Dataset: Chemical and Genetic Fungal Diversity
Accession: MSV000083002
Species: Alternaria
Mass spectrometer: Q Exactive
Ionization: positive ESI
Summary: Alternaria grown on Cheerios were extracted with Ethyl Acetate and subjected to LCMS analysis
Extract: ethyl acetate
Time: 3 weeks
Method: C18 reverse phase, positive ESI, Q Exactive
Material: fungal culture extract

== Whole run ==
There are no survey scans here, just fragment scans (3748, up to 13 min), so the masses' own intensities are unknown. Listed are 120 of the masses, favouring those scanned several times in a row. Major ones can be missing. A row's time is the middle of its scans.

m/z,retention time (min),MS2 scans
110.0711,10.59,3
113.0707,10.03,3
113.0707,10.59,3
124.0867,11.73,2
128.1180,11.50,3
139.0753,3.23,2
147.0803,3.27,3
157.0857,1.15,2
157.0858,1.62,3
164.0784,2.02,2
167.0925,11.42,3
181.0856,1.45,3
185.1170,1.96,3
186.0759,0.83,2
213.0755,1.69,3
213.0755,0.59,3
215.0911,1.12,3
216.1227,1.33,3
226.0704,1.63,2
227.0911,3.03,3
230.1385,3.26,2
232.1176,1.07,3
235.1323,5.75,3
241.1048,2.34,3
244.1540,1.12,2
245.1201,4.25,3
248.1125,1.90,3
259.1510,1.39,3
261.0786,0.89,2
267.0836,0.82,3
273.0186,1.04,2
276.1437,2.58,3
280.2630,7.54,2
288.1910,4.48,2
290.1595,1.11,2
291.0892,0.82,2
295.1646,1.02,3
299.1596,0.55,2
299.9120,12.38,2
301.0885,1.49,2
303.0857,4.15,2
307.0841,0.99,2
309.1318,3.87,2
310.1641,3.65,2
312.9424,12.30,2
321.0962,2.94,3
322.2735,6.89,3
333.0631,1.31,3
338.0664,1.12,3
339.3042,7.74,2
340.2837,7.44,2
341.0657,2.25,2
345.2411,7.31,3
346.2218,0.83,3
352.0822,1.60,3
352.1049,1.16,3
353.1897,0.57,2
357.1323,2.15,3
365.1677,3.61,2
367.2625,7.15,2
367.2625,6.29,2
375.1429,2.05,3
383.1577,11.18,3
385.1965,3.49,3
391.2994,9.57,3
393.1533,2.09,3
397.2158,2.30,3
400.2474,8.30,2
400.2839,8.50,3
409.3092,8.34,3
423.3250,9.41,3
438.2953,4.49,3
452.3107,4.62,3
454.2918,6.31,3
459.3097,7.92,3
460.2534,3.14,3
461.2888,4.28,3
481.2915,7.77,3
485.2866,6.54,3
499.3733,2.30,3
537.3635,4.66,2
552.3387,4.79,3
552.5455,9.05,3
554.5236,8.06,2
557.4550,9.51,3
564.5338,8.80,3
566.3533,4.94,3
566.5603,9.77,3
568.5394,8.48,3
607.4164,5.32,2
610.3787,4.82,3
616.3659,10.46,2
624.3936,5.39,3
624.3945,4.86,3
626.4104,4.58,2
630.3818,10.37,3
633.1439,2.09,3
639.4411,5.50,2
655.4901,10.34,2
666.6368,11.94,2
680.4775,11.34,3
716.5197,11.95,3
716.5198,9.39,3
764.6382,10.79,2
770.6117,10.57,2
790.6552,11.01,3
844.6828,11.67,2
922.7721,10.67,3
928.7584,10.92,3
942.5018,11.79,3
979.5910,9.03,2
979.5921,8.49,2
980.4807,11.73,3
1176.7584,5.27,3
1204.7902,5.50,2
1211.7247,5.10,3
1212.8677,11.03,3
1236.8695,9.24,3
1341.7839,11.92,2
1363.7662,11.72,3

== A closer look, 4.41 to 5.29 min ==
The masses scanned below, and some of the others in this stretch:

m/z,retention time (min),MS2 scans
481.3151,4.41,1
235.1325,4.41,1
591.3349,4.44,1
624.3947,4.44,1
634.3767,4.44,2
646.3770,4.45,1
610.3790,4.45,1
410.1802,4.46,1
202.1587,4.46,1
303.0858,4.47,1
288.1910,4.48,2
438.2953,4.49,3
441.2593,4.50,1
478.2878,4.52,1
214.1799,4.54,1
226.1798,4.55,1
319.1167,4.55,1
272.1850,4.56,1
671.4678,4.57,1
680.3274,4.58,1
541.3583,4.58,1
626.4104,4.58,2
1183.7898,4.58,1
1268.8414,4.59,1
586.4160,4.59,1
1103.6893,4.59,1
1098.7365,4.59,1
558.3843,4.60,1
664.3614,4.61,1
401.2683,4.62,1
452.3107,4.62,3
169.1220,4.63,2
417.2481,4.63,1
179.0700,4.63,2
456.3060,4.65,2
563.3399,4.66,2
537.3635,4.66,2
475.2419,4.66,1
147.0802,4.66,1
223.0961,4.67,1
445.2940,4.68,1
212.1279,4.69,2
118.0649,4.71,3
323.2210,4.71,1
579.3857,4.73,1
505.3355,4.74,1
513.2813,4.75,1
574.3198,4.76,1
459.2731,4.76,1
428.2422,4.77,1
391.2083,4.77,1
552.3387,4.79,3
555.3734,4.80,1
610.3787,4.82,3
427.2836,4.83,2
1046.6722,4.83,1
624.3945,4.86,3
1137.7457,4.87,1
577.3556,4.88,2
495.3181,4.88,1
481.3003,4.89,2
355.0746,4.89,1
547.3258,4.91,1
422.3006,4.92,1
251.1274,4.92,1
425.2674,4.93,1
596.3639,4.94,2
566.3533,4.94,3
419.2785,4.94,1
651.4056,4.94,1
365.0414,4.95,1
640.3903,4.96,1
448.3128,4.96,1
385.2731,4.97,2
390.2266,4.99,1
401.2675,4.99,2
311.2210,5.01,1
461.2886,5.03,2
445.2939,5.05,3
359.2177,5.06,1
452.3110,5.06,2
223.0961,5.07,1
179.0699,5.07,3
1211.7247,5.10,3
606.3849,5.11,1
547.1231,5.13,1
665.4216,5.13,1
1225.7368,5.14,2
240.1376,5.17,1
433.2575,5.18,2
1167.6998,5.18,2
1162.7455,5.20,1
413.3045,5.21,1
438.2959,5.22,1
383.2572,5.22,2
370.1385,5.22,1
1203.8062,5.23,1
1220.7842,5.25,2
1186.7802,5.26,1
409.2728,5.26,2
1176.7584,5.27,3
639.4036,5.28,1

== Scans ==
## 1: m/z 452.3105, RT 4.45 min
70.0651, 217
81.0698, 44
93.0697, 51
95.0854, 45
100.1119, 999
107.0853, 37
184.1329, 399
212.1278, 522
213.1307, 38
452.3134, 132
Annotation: Ion C24H42N3O5+, likely [M+H]+ of C24H41N3O5; structure open. Likely class: Peptidomimetics.
Annotated peaks:
- 452.3134: C24H42N3O5+ (precursor)
- 212.1278: C11H18NO3+
- 184.1329: C10H18NO2+
- 100.1119: C6H14N+
- 95.0854: C7H11+
- 93.0697: C7H9+
- 81.0698: C6H9+
- 70.0651: C4H8N+

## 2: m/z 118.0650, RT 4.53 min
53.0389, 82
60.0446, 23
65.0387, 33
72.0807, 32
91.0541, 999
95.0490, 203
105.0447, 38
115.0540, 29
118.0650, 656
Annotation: Ion formula C8H8N+; adduct and structure open.
Annotated peaks:
- 118.0650: C8H8N+ (precursor)
- 91.0541: C7H7+ loss of HCN
- 53.0389: C4H5+ loss of C4H3N

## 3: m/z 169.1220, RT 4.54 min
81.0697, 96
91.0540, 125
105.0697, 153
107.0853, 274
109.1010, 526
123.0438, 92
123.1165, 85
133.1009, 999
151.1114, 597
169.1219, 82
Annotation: Ion formula C10H17O2+; adduct and structure open. Likely class: Lactones.
Annotated peaks:
- 169.1219: C10H17O2+ (precursor)
- 151.1114: C10H15O+ loss of H2O
- 133.1009: C10H13+ loss of 2 H2O
- 123.1165: C9H15+ loss of CH2O2
- 109.1010: C8H13+ loss of C2H4O2
- 107.0853: C8H11+ loss of C2H6O2
- 105.0697: C8H9+
- 91.0540: C7H7+
- 81.0697: C6H9+ loss of C4H8O2

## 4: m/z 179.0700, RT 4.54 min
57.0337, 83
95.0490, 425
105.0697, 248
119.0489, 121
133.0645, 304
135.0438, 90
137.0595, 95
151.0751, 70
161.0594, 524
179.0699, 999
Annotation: Ion C10H11O3+, likely [M+H]+ of C10H10O3; structure open.
Annotated peaks:
- 179.0699: C10H11O3+ (precursor)
- 161.0594: C10H9O2+ loss of H2O
- 151.0751: C9H11O2+ loss of CO
- 137.0595: C8H9O2+ loss of C2H2O
- 135.0438: C8H7O2+ loss of C2H4O
- 133.0645: C9H9O+ loss of CH2O2
- 119.0489: C8H7O+ loss of C2H4O2
- 105.0697: C8H9+ loss of C2H2O3
- 95.0490: C6H7O+ loss of C4H4O2
- 57.0337: C3H5O+

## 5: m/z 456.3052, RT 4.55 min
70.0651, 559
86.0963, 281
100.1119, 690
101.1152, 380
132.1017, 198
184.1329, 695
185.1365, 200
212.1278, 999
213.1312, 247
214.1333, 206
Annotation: Ion C23H42N3O6+, likely [M+H]+ of C23H41N3O6; structure open. Likely class: Carboxylic acids and derivatives.
Annotated peaks:
- 212.1278: C11H18NO3+
- 184.1329: C10H18NO2+
- 132.1017: C6H14NO2+
- 100.1119: C6H14N+
- 86.0963: C5H12N+
- 70.0651: C4H8N+

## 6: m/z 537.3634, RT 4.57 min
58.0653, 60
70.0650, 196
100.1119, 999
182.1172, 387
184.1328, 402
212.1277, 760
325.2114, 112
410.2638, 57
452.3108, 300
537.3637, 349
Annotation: Ion C28H49N4O6+, likely [M+H]+ of C28H48N4O6; structure open. Likely class: Peptidomimetics.
Annotated peaks:
- 537.3637: C28H49N4O6+ (precursor)
- 452.3108: C24H42N3O5+ loss of C4H7NO
- 410.2638: C21H36N3O5+
- 325.2114: C17H29N2O4+
- 212.1277: C11H18NO3+
- 184.1328: C10H18NO2+
- 182.1172: C10H16NO2+
- 100.1119: C6H14N+
- 70.0650: C4H8N+
- 58.0653: C3H8N+

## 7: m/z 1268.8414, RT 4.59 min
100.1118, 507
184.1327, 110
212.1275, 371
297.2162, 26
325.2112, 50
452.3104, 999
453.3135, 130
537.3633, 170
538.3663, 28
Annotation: Ion C62H114N11O16+, likely [2M+NH4]+ of C31H55N5O8; structure open. Another ion of the same compound would help confirm this.
Annotated peaks:
- 452.3104: C24H42N3O5+
- 325.2112: C17H29N2O4+
- 212.1275: C11H18NO3+
- 184.1327: C10H18NO2+
- 100.1118: C6H14N+

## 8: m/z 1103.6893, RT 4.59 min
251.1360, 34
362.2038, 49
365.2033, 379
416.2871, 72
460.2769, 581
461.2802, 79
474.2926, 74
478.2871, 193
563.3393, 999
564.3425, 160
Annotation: Best ion formula, uncertain: C54H96N8NaO14+. Much of the strong signal is not assigned to this ion.

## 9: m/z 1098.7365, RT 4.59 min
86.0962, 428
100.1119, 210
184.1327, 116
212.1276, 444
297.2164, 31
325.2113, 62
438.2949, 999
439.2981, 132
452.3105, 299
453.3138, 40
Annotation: Best ion formula, uncertain: C54H100N9O14+. Another ion of the same compound would help confirm this.
Annotated peaks:
- 452.3105: C24H42N3O5+
- 438.2949: C23H40N3O5+
- 325.2113: C17H29N2O4+
- 212.1276: C11H18NO3+
- 184.1327: C10H18NO2+
- 100.1119: C6H14N+
- 86.0962: C5H12N+

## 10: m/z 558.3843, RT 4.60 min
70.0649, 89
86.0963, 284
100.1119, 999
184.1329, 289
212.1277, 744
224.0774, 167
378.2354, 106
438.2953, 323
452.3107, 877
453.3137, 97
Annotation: Best ion formula, uncertain: C27H52N5O7+.
Annotated peaks:
- 452.3107: C24H42N3O5+
- 438.2953: C23H40N3O5+
- 224.0774: C8H10N5O3+
- 212.1277: C11H18NO3+
- 184.1329: C10H18NO2+
- 100.1119: C6H14N+
- 86.0963: C5H12N+
- 70.0649: C4H8N+

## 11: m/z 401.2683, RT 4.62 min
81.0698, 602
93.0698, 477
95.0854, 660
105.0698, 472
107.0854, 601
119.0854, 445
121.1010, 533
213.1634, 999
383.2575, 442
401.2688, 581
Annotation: Ion formula C25H37O4+; adduct and structure open.
Annotated peaks:
- 401.2688: C25H37O4+ (precursor)
- 383.2575: C25H35O3+ loss of H2O
- 213.1634: C16H21+
- 121.1010: C9H13+
- 119.0854: C9H11+
- 107.0854: C8H11+
- 105.0698: C8H9+
- 95.0854: C7H11+
- 93.0698: C7H9+
- 81.0698: C6H9+

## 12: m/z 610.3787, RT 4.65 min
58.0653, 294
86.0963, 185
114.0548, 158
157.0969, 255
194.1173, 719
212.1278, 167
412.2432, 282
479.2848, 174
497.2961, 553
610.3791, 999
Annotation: Ion C30H52N5O8+, likely [M+H]+ of C30H51N5O8; structure open. Likely class: Peptidomimetics.
Annotated peaks:
- 610.3791: C30H52N5O8+ (precursor)
- 497.2961: C24H41N4O7+
- 479.2848: C24H39N4O6+
- 412.2432: C20H34N3O6+
- 212.1278: C11H18NO3+
- 194.1173: C11H16NO2+
- 157.0969: C7H13N2O2+
- 114.0548: C5H8NO2+
- 86.0963: C5H12N+
- 58.0653: C3H8N+

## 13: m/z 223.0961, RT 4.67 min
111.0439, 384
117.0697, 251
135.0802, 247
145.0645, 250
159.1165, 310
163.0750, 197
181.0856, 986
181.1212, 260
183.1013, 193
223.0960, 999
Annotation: Ion formula C12H15O4+; adduct and structure open.
Annotated peaks:
- 223.0960: C12H15O4+ (precursor)
- 181.0856: C10H13O3+ loss of C2H2O
- 163.0750: C10H11O2+ loss of C2H4O2
- 145.0645: C10H9O+ loss of C2H6O3
- 135.0802: C9H11O+ loss of C3H4O3
- 117.0697: C9H9+
- 111.0439: C6H7O2+

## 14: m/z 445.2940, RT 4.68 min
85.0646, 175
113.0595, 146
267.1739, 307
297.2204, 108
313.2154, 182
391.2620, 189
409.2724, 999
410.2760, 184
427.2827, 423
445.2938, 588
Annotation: Ion formula C27H41O5+; adduct and structure open.
Annotated peaks:
- 445.2938: C27H41O5+ (precursor)
- 427.2827: C27H39O4+ loss of H2O
- 409.2724: C27H37O3+ loss of 2 H2O
- 391.2620: C27H35O2+ loss of 3 H2O
- 313.2154: C21H29O2+
- 297.2204: C21H29O+
- 267.1739: C19H23O+
- 113.0595: C6H9O2+
- 85.0646: C5H9O+

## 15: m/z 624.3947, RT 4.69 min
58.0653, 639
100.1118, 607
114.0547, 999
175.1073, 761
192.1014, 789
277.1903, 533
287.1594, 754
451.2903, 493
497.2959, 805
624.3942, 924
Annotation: Ion C31H54N5O8+, likely [M+H]+ of C31H53N5O8; structure open. Likely class: Peptidomimetics.
Structure candidates for C31H53N5O8 [M+H]+, most likely first:
- 0.43 CCC(C)C1NC(=O)C2CCCN2C(=O)C(CC(C)(C)O)OC(=O)CCNC(=O)C(C)N(C)C(=O)C(C(C)CC)N(C)C1=O
- 0.57 other
Annotated peaks:
- 624.3942: C31H54N5O8+ (precursor)
- 497.2959: C24H41N4O7+
- 451.2903: C23H39N4O5+
- 287.1594: C13H23N2O5+
- 277.1903: C16H25N2O2+
- 192.1014: C11H14NO2+
- 175.1073: C7H15N2O3+
- 114.0547: C5H8NO2+
- 100.1118: C6H14N+
- 58.0653: C3H8N+

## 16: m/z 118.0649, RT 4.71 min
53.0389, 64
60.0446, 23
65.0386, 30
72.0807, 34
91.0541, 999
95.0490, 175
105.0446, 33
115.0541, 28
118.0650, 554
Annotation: Ion formula C8H8N+; adduct and structure open.
Annotated peaks:
- 118.0650: C8H8N+ (precursor)
- 91.0541: C7H7+ loss of HCN
- 53.0389: C4H5+ loss of C4H3N

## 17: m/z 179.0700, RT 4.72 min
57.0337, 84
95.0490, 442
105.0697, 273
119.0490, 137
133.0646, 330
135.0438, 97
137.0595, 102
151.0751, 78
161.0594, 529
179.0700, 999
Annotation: Ion formula C10H11O3+; adduct and structure open.
Annotated peaks:
- 179.0700: C10H11O3+ (precursor)
- 161.0594: C10H9O2+ loss of H2O
- 151.0751: C9H11O2+ loss of CO
- 137.0595: C8H9O2+ loss of C2H2O
- 135.0438: C8H7O2+ loss of C2H4O
- 133.0646: C9H9O+ loss of CH2O2
- 119.0490: C8H7O+ loss of C2H4O2
- 105.0697: C8H9+ loss of C2H2O3
- 95.0490: C6H7O+ loss of C4H4O2
- 57.0337: C3H5O+

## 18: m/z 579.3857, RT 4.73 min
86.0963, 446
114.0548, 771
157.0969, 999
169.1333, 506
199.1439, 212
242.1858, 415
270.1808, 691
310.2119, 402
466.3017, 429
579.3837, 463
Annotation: Ion C29H51N6O6+, likely [M+H]+ of C29H50N6O6; structure open.
Structure candidates for C29H50N6O6 [M+H]+, most likely first:
- 0.10 CCC(C)C1NC(=O)C2CCCN2C(=O)C(CC(C)C)NC(=O)CCNC(=O)C(C)N(C)C(=O)C(C(C)C)NC1=O
- 0.07 CCCC1NC(=O)CCNC(=O)C(C)N(C)C(=O)C(C(C)C)N(C)C(=O)C(C(C)CC)NC(=O)C2CCCN2C1=O
- 0.83 other
Annotated peaks:
- 579.3837: C29H51N6O6+ (precursor)
- 466.3017: C23H40N5O5+
- 310.2119: C16H28N3O3+
- 270.1808: C13H24N3O3+
- 242.1858: C12H24N3O2+
- 199.1439: C10H19N2O2+
- 169.1333: C9H17N2O+
- 157.0969: C7H13N2O2+
- 114.0548: C5H8NO2+
- 86.0963: C5H12N+

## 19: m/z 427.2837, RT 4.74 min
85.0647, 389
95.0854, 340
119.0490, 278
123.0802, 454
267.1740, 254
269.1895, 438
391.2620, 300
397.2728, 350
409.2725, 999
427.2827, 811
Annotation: Formula only (level 4): ion C27H39O4+; adduct uncertain.
Annotated peaks:
- 427.2827: C27H39O4+ (precursor)
- 409.2725: C27H37O3+ loss of H2O
- 397.2728: C26H37O3+ loss of CH2O
- 391.2620: C27H35O2+ loss of 2 H2O
- 269.1895: C19H25O+
- 267.1740: C19H23O+
- 123.0802: C8H11O+
- 119.0490: C8H7O+
- 95.0854: C7H11+
- 85.0647: C5H9O+

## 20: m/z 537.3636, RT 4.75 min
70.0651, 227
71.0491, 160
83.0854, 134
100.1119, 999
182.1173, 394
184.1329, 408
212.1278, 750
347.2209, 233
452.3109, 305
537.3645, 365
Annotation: Ion C28H49N4O6+, likely [M+H]+ of C28H48N4O6; structure open. Likely class: Peptidomimetics.
Annotated peaks:
- 537.3645: C28H49N4O6+ (precursor)
- 452.3109: C24H42N3O5+ loss of C4H7NO
- 347.2209: C21H31O4+
- 212.1278: C11H18NO3+
- 184.1329: C10H18NO2+
- 182.1173: C10H16NO2+
- 100.1119: C6H14N+
- 83.0854: C6H11+
- 71.0491: C4H7O+
- 70.0651: C4H8N+

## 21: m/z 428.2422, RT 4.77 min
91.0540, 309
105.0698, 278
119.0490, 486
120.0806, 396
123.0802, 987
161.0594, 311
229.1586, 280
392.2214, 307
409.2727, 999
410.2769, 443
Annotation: Ion C25H34NO5+, likely [M+H]+ of C25H33NO5; structure open.
Structure candidates for C25H33NO5 [M+H]+, most likely first:
- 0.13 Cytochalasin Z15, CC(=O)C(O)C(C)CC=CC1C(O)C(C)=C(C)C2C(Cc3ccccc3)NC(=O)C12O
- 0.05 Cytochalasin Z15E, CC(=O)C(O)C(C)CC=CC1C2OC2(C)C(C)C2C(Cc3ccccc3)NC(=O)C12O
- 0.82 other
Annotated peaks:
- 392.2214: C25H30NO3+ loss of 2 H2O
- 229.1586: C16H21O+
- 161.0594: C10H9O2+
- 123.0802: C8H11O+
- 120.0806: C8H10N+
- 119.0490: C8H7O+
- 105.0698: C8H9+
- 91.0540: C7H7+

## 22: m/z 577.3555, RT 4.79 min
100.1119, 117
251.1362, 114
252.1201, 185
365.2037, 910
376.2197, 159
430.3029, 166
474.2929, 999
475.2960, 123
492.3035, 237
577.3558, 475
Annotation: Ion C28H50N4NaO7+, likely [M+Na]+ of C28H50N4O7; structure open.
Annotated peaks:
- 577.3558: C28H50N4NaO7+ (precursor)
- 492.3035: C24H43N3NaO6+ loss of C4H7NO
- 474.2929: C24H41N3NaO5+
- 430.3029: C23H41N3NaO3+
- 376.2197: C18H31N3NaO4+
- 252.1201: C11H19NNaO4+
- 251.1362: C11H20N2NaO3+
- 100.1119: C6H14N+

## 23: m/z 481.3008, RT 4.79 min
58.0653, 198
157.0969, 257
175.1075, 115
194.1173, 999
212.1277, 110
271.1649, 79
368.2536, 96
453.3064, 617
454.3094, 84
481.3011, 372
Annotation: Ion C24H41N4O6+, likely [M+H]+ of C24H40N4O6; structure open. Likely class: Peptidomimetics.
Annotated peaks:
- 481.3011: C24H41N4O6+ (precursor)
- 453.3064: C23H41N4O5+ loss of CO
- 368.2536: C19H34N3O4+
- 271.1649: C13H23N2O4+
- 212.1277: C11H18NO3+
- 194.1173: C11H16NO2+
- 175.1075: C7H15N2O3+
- 157.0969: C7H13N2O2+
- 58.0653: C3H8N+

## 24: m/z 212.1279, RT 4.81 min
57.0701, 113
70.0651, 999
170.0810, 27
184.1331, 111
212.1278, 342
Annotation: Ion formula C11H18NO3+; adduct and structure open. May be an in-source fragment.
Annotated peaks:
- 212.1278: C11H18NO3+ (precursor)
- 184.1331: C10H18NO2+ loss of CO
- 70.0651: C4H8N+
- 57.0701: C4H9+

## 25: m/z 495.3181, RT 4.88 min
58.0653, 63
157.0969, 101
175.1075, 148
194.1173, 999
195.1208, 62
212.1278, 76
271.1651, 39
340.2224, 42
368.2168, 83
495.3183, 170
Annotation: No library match. No formula scored well. Fragments with one fitting formula: 157.0969 C7H13N2O2+, 58.0653 C3H8N+.

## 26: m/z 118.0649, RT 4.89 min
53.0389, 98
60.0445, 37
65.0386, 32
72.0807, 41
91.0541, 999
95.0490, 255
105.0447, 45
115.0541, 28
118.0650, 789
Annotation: Ion formula C8H8N+; adduct and structure open.
Annotated peaks:
- 118.0650: C8H8N+ (precursor)
- 91.0541: C7H7+ loss of HCN
- 53.0389: C4H5+ loss of C4H3N

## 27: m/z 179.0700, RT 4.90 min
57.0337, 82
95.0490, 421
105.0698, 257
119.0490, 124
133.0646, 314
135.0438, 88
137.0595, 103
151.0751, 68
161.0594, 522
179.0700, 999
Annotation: Ion C10H11O3+, likely [M+H]+ of C10H10O3; structure open.
Annotated peaks:
- 179.0700: C10H11O3+ (precursor)
- 161.0594: C10H9O2+ loss of H2O
- 151.0751: C9H11O2+ loss of CO
- 137.0595: C8H9O2+ loss of C2H2O
- 135.0438: C8H7O2+ loss of C2H4O
- 133.0646: C9H9O+ loss of CH2O2
- 119.0490: C8H7O+ loss of C2H4O2
- 105.0698: C8H9+ loss of C2H2O3
- 95.0490: C6H7O+ loss of C4H4O2
- 57.0337: C3H5O+

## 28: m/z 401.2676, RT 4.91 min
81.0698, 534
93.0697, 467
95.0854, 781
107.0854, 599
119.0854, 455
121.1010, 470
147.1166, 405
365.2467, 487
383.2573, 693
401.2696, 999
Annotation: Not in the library, but it fragments like terpestacin (CC1=CCC2(C)C(=O)C(=O)C(=C(C)CO)C2CCC(C)C(O)CCC(C)=CCC1) offset by -2.0157 = -H2. Likely C25H36O4, observed as [M+H]+. Likely change: two fewer hydrogens (one more ring or double bond). Treat the relationship as a lead only.
Annotated peaks:
- 401.2696: C25H37O4+ (precursor)
- 383.2573: C25H35O3+ loss of H2O
- 365.2467: C25H33O2+ loss of 2 H2O
- 147.1166: C11H15+
- 121.1010: C9H13+
- 119.0854: C9H11+
- 107.0854: C8H11+
- 95.0854: C7H11+
- 93.0697: C7H9+
- 81.0698: C6H9+

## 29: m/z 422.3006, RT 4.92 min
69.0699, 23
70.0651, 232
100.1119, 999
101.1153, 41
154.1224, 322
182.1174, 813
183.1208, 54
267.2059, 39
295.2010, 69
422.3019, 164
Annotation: Best ion formula, uncertain: C23H40N3O4+.
Annotated peaks:
- 422.3019: C23H40N3O4+ (precursor)
- 295.2010: C16H27N2O3+
- 182.1174: C10H16NO2+
- 154.1224: C9H16NO+
- 100.1119: C6H14N+
- 70.0651: C4H8N+

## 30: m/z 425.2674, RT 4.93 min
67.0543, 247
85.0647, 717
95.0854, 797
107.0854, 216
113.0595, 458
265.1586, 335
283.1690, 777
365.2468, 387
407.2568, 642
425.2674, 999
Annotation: Formula only (level 4): ion C27H37O4+; adduct uncertain.
Annotated peaks:
- 425.2674: C27H37O4+ (precursor)
- 407.2568: C27H35O3+ loss of H2O
- 365.2468: C25H33O2+ loss of C2H4O2
- 283.1690: C19H23O2+
- 265.1586: C19H21O+
- 113.0595: C6H9O2+
- 107.0854: C8H11+
- 95.0854: C7H11+
- 85.0647: C5H9O+
- 67.0543: C5H7+

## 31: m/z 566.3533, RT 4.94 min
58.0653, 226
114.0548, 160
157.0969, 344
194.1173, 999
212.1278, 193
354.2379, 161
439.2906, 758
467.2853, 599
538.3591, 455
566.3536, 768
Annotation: Ion formula C28H48N5O7+; adduct and structure open. Likely class: Peptidomimetics.
Annotated peaks:
- 566.3536: C28H48N5O7+ (precursor)
- 538.3591: C27H48N5O6+ loss of CO
- 467.2853: C23H39N4O6+ loss of C5H9NO
- 439.2906: C22H39N4O5+
- 354.2379: C18H32N3O4+
- 212.1278: C11H18NO3+
- 194.1173: C11H16NO2+
- 157.0969: C7H13N2O2+
- 114.0548: C5H8NO2+
- 58.0653: C3H8N+

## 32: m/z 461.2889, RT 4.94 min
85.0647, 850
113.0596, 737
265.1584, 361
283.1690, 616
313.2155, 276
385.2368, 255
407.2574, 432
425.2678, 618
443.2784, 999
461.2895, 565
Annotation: Ion formula C27H41O6+; adduct and structure open.
Annotated peaks:
- 461.2895: C27H41O6+ (precursor)
- 443.2784: C27H39O5+ loss of H2O
- 425.2678: C27H37O4+ loss of 2 H2O
- 407.2574: C27H35O3+ loss of 3 H2O
- 385.2368: C24H33O4+ loss of C3H8O2
- 313.2155: C21H29O2+
- 283.1690: C19H23O2+
- 113.0596: C6H9O2+
- 85.0647: C5H9O+

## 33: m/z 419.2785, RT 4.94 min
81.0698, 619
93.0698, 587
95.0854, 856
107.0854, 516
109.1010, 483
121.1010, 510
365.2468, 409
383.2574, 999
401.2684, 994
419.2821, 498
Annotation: Ion C25H39O5+, likely [M+H]+ of C25H38O5; structure open.
Annotated peaks:
- 419.2821: C25H39O5+ (precursor)
- 401.2684: C25H37O4+ loss of H2O
- 383.2574: C25H35O3+ loss of 2 H2O
- 365.2468: C25H33O2+ loss of 3 H2O
- 121.1010: C9H13+
- 109.1010: C8H13+
- 107.0854: C8H11+
- 95.0854: C7H11+
- 93.0698: C7H9+
- 81.0698: C6H9+

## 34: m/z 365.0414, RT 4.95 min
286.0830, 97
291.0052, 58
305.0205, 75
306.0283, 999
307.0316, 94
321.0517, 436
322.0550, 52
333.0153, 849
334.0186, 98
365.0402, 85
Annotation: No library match. Tentative formulas, best first: C17H14ClO7+ 0.37; C16H14O8P+ 0.31. Losses from the precursor: CH4O to 333.0153, CO2 to 321.0517.

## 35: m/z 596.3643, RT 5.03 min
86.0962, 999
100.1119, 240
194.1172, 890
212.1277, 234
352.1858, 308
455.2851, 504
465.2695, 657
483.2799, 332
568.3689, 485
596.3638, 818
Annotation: Ion C29H50N5O8+, likely [M+H]+ of C29H49N5O8; structure open. Likely class: Peptidomimetics.
Structure candidates for C29H49N5O8 [M+H]+, most likely first:
- 0.07 CCC(C)C1NC(=O)C2CCCN2C(=O)C(CC(C)C)OC(=O)CCNC(=O)C(CO)NC(=O)C(C(C)C)N(C)C1=O (in silico)
- 0.05 CCC(C)C1NC(=O)C2CCCN2C(=O)C(C(C)CC)OC(=O)CCNC(=O)C(CO)NC(=O)C(C(C)C)N(C)C1=O (in silico)
- 0.88 other
Annotated peaks:
- 596.3638: C29H50N5O8+ (precursor)
- 568.3689: C28H50N5O7+ loss of CO
- 483.2799: C23H39N4O7+
- 465.2695: C23H37N4O6+
- 455.2851: C22H39N4O6+
- 352.1858: C17H26N3O5+
- 212.1277: C11H18NO3+
- 194.1172: C11H16NO2+
- 100.1119: C6H14N+
- 86.0962: C5H12N+

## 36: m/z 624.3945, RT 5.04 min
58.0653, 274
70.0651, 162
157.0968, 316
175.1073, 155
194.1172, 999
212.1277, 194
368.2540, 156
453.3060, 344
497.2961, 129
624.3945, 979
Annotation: Ion C31H54N5O8+, likely [M+H]+ of C31H53N5O8; structure open. Likely class: Peptidomimetics.
Annotated peaks:
- 624.3945: C31H54N5O8+ (precursor)
- 497.2961: C24H41N4O7+
- 453.3060: C23H41N4O5+
- 368.2540: C19H34N3O4+
- 212.1277: C11H18NO3+
- 194.1172: C11H16NO2+
- 175.1073: C7H15N2O3+
- 157.0968: C7H13N2O2+
- 70.0651: C4H8N+
- 58.0653: C3H8N+

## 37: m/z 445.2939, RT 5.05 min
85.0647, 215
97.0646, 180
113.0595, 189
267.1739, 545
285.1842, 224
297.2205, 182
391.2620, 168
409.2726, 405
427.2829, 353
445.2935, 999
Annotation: Ion formula C27H41O5+; adduct and structure open.
Annotated peaks:
- 445.2935: C27H41O5+ (precursor)
- 427.2829: C27H39O4+ loss of H2O
- 409.2726: C27H37O3+ loss of 2 H2O
- 391.2620: C27H35O2+ loss of 3 H2O
- 297.2205: C21H29O+
- 285.1842: C19H25O2+
- 267.1739: C19H23O+
- 113.0595: C6H9O2+
- 97.0646: C6H9O+
- 85.0647: C5H9O+

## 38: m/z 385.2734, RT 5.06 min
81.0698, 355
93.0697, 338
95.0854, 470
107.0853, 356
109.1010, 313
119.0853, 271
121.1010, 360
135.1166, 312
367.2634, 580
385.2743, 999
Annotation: Ion formula C25H37O3+; adduct and structure open.
Annotated peaks:
- 385.2743: C25H37O3+ (precursor)
- 367.2634: C25H35O2+ loss of H2O
- 135.1166: C10H15+
- 121.1010: C9H13+
- 119.0853: C9H11+
- 109.1010: C8H13+
- 107.0853: C8H11+
- 95.0854: C7H11+
- 93.0697: C7H9+
- 81.0698: C6H9+

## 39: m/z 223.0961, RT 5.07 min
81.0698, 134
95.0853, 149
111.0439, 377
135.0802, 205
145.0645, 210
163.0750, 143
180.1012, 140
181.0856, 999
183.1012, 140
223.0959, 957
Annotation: Ion formula C12H15O4+; adduct and structure open.
Annotated peaks:
- 223.0959: C12H15O4+ (precursor)
- 181.0856: C10H13O3+ loss of C2H2O
- 163.0750: C10H11O2+ loss of C2H4O2
- 145.0645: C10H9O+ loss of C2H6O3
- 135.0802: C9H11O+ loss of C3H4O3
- 111.0439: C6H7O2+
- 95.0853: C7H11+
- 81.0698: C6H9+

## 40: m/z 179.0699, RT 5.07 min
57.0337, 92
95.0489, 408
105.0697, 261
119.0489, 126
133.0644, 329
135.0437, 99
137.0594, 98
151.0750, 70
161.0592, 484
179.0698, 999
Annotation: Ion C10H11O3+, likely [M+H]+ of C10H10O3; structure open.
Annotated peaks:
- 179.0698: C10H11O3+ (precursor)
- 161.0592: C10H9O2+ loss of H2O
- 151.0750: C9H11O2+ loss of CO
- 137.0594: C8H9O2+ loss of C2H2O
- 135.0437: C8H7O2+ loss of C2H4O
- 133.0644: C9H9O+ loss of CH2O2
- 119.0489: C8H7O+ loss of C2H4O2
- 105.0697: C8H9+ loss of C2H2O3
- 95.0489: C6H7O+ loss of C4H4O2
- 57.0337: C3H5O+

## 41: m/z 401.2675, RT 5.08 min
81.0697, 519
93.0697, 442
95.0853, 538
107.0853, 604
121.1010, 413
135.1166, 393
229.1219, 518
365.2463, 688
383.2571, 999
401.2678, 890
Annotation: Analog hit: terpestacin | CC1=CCC2(C)C(=O)C(O)=C(C(C)CO)C2CC=C(C)C(O)CCC(C)=CCC1 | [M+H-H2O]+ | delta +15.9949 | +O. That gives C25H37O4+. Reads as an extra oxygen (hydroxylated or oxidized form). The formula is firmer than the structure.
Annotated peaks:
- 401.2678: C25H37O4+ (precursor)
- 383.2571: C25H35O3+ loss of H2O
- 365.2463: C25H33O2+ loss of 2 H2O
- 229.1219: C15H17O2+
- 135.1166: C10H15+
- 121.1010: C9H13+
- 107.0853: C8H11+
- 95.0853: C7H11+
- 93.0697: C7H9+
- 81.0697: C6H9+

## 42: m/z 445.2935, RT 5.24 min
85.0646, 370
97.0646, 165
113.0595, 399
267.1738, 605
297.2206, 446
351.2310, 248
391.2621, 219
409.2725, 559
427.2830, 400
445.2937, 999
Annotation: Ion formula C27H41O5+; adduct and structure open.
Annotated peaks:
- 445.2937: C27H41O5+ (precursor)
- 427.2830: C27H39O4+ loss of H2O
- 409.2725: C27H37O3+ loss of 2 H2O
- 391.2621: C27H35O2+ loss of 3 H2O
- 351.2310: C24H31O2+
- 297.2206: C21H29O+
- 267.1738: C19H23O+
- 113.0595: C6H9O2+
- 97.0646: C6H9O+
- 85.0646: C5H9O+

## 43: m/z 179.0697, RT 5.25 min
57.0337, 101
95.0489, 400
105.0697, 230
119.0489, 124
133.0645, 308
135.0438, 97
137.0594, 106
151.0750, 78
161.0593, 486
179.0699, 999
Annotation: Ion C10H11O3+, likely [M+H]+ of C10H10O3; structure open.
Annotated peaks:
- 179.0699: C10H11O3+ (precursor)
- 161.0593: C10H9O2+ loss of H2O
- 151.0750: C9H11O2+ loss of CO
- 137.0594: C8H9O2+ loss of C2H2O
- 135.0438: C8H7O2+ loss of C2H4O
- 133.0645: C9H9O+ loss of CH2O2
- 119.0489: C8H7O+ loss of C2H4O2
- 105.0697: C8H9+ loss of C2H2O3
- 95.0489: C6H7O+ loss of C4H4O2
- 57.0337: C3H5O+

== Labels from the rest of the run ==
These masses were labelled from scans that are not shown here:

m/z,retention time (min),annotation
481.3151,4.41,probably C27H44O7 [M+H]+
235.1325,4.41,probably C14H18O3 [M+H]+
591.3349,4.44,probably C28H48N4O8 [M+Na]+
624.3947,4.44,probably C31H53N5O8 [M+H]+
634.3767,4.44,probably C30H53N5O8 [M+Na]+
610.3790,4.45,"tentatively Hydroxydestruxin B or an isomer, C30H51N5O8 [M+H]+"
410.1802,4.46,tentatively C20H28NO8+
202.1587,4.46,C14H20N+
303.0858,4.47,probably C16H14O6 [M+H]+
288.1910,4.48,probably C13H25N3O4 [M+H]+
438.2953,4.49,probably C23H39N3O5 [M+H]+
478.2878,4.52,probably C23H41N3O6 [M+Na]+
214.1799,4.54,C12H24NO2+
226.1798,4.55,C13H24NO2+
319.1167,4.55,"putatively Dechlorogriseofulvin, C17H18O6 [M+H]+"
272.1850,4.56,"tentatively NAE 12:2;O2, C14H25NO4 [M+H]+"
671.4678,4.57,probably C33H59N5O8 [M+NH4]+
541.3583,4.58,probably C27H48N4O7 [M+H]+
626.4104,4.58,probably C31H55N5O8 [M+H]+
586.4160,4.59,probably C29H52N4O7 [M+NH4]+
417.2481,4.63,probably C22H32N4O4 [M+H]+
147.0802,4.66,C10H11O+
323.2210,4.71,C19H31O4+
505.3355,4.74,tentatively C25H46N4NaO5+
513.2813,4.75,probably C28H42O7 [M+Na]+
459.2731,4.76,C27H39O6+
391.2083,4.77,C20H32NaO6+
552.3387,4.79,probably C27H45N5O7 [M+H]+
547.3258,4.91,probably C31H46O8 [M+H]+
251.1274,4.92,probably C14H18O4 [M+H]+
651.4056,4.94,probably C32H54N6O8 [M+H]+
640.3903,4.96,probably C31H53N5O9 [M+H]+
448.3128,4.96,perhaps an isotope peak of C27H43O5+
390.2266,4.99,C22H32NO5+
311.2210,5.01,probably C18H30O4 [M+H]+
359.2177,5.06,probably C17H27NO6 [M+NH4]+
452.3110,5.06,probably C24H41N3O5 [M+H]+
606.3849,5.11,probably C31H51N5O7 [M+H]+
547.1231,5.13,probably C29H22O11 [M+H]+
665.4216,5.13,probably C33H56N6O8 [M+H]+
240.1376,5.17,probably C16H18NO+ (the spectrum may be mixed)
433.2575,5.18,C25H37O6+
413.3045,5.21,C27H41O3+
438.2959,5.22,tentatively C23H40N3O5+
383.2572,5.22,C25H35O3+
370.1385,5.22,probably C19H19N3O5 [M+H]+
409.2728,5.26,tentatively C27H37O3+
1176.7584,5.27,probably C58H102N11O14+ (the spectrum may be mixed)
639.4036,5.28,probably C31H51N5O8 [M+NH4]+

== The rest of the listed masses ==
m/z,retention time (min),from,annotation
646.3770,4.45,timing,probably [M+Na]+ of the molecule that gives 624.3947 (C31H53N5O8)
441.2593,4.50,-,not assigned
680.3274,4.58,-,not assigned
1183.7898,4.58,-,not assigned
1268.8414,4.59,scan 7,probably C31H55N5O8 [2M+NH4]+
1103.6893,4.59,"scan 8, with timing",probably [2M+Na]+ of the molecule that gives 541.3583 (C27H48N4O7)
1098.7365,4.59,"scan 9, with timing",probably [2M+NH4]+ of the molecule that gives 541.3583 (C27H48N4O7)
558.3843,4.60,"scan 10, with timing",probably [M+NH4]+ of the molecule that gives 541.3583 (C27H48N4O7)
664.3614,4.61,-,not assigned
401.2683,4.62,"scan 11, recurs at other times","C25H37O4+ (perhaps background, or a peak's tail)"
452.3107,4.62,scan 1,probably C24H41N3O5 [M+H]+
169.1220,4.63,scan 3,C10H17O2+
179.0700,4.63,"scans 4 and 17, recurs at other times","probably C10H10O3 [M+H]+ (perhaps background, or a peak's tail)"
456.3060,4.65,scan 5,probably C23H41N3O6 [M+H]+
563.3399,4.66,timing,probably [M+Na]+ of the molecule that gives 541.3583 (C27H48N4O7)
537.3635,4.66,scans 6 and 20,probably C28H48N4O6 [M+H]+
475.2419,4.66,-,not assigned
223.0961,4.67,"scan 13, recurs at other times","C12H15O4+ (perhaps background, or a peak's tail)"
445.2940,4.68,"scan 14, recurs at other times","C27H41O5+ (perhaps background, or a peak's tail)"
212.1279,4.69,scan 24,C11H18NO3+
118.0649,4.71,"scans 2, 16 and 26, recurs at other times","C8H8N+ (perhaps background, or a peak's tail)"
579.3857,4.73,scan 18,probably C29H50N6O6 [M+H]+
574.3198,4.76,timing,probably [M+Na]+ of the molecule that gives 552.3387 (C27H45N5O7)
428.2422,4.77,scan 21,probably C25H33NO5 [M+H]+
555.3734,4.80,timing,probably [M+H]+ of the molecule that gives 577.3556 (C28H50N4O7)
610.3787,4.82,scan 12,probably C30H51N5O8 [M+H]+
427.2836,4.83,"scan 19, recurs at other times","C27H39O4+ (perhaps background, or a peak's tail)"
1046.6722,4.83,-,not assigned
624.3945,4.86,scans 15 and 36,probably C31H53N5O8 [M+H]+
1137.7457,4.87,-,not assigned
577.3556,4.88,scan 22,probably C28H50N4O7 [M+Na]+
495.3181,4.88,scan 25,not assigned
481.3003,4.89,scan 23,probably C24H40N4O6 [M+H]+
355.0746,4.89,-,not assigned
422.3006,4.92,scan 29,tentatively C23H40N3O4+
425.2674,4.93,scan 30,C27H37O4+
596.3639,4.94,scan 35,probably C29H49N5O8 [M+H]+
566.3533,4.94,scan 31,C28H48N5O7+
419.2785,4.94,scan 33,probably C25H38O5 [M+H]+
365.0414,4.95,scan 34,not assigned
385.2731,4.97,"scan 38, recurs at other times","C25H37O3+ (perhaps background, or a peak's tail)"
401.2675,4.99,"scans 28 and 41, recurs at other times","probably C25H36O4 [M+H]+ (perhaps background, or a peak's tail)"
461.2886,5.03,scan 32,C27H41O6+
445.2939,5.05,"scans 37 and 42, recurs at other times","C27H41O5+ (perhaps background, or a peak's tail)"
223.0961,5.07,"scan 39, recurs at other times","C12H15O4+ (perhaps background, or a peak's tail)"
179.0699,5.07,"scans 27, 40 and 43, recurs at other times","probably C10H10O3 [M+H]+ (perhaps background, or a peak's tail)"
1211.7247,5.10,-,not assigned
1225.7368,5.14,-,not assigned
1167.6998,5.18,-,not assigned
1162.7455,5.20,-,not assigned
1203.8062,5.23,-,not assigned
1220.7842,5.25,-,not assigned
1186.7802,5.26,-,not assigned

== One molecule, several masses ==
- At 4.44 min, 2 masses probably come from one molecule, C31H53N5O8: 624.3947 [M+H]+ and 646.3770 [M+Na]+.
- At 4.58 min, 5 masses probably come from one molecule, C27H48N4O7: 541.3583 [M+H]+, 563.3399 [M+Na]+, 558.3843 [M+NH4]+, 1103.6893 [2M+Na]+ and 1098.7365 [2M+NH4]+.
- At 4.79 min, 2 masses probably come from one molecule, C27H45N5O7: 552.3387 [M+H]+ and 574.3198 [M+Na]+.
- At 4.88 min, 2 masses probably come from one molecule, C28H50N4O7: 577.3556 [M+Na]+ and 555.3734 [M+H]+.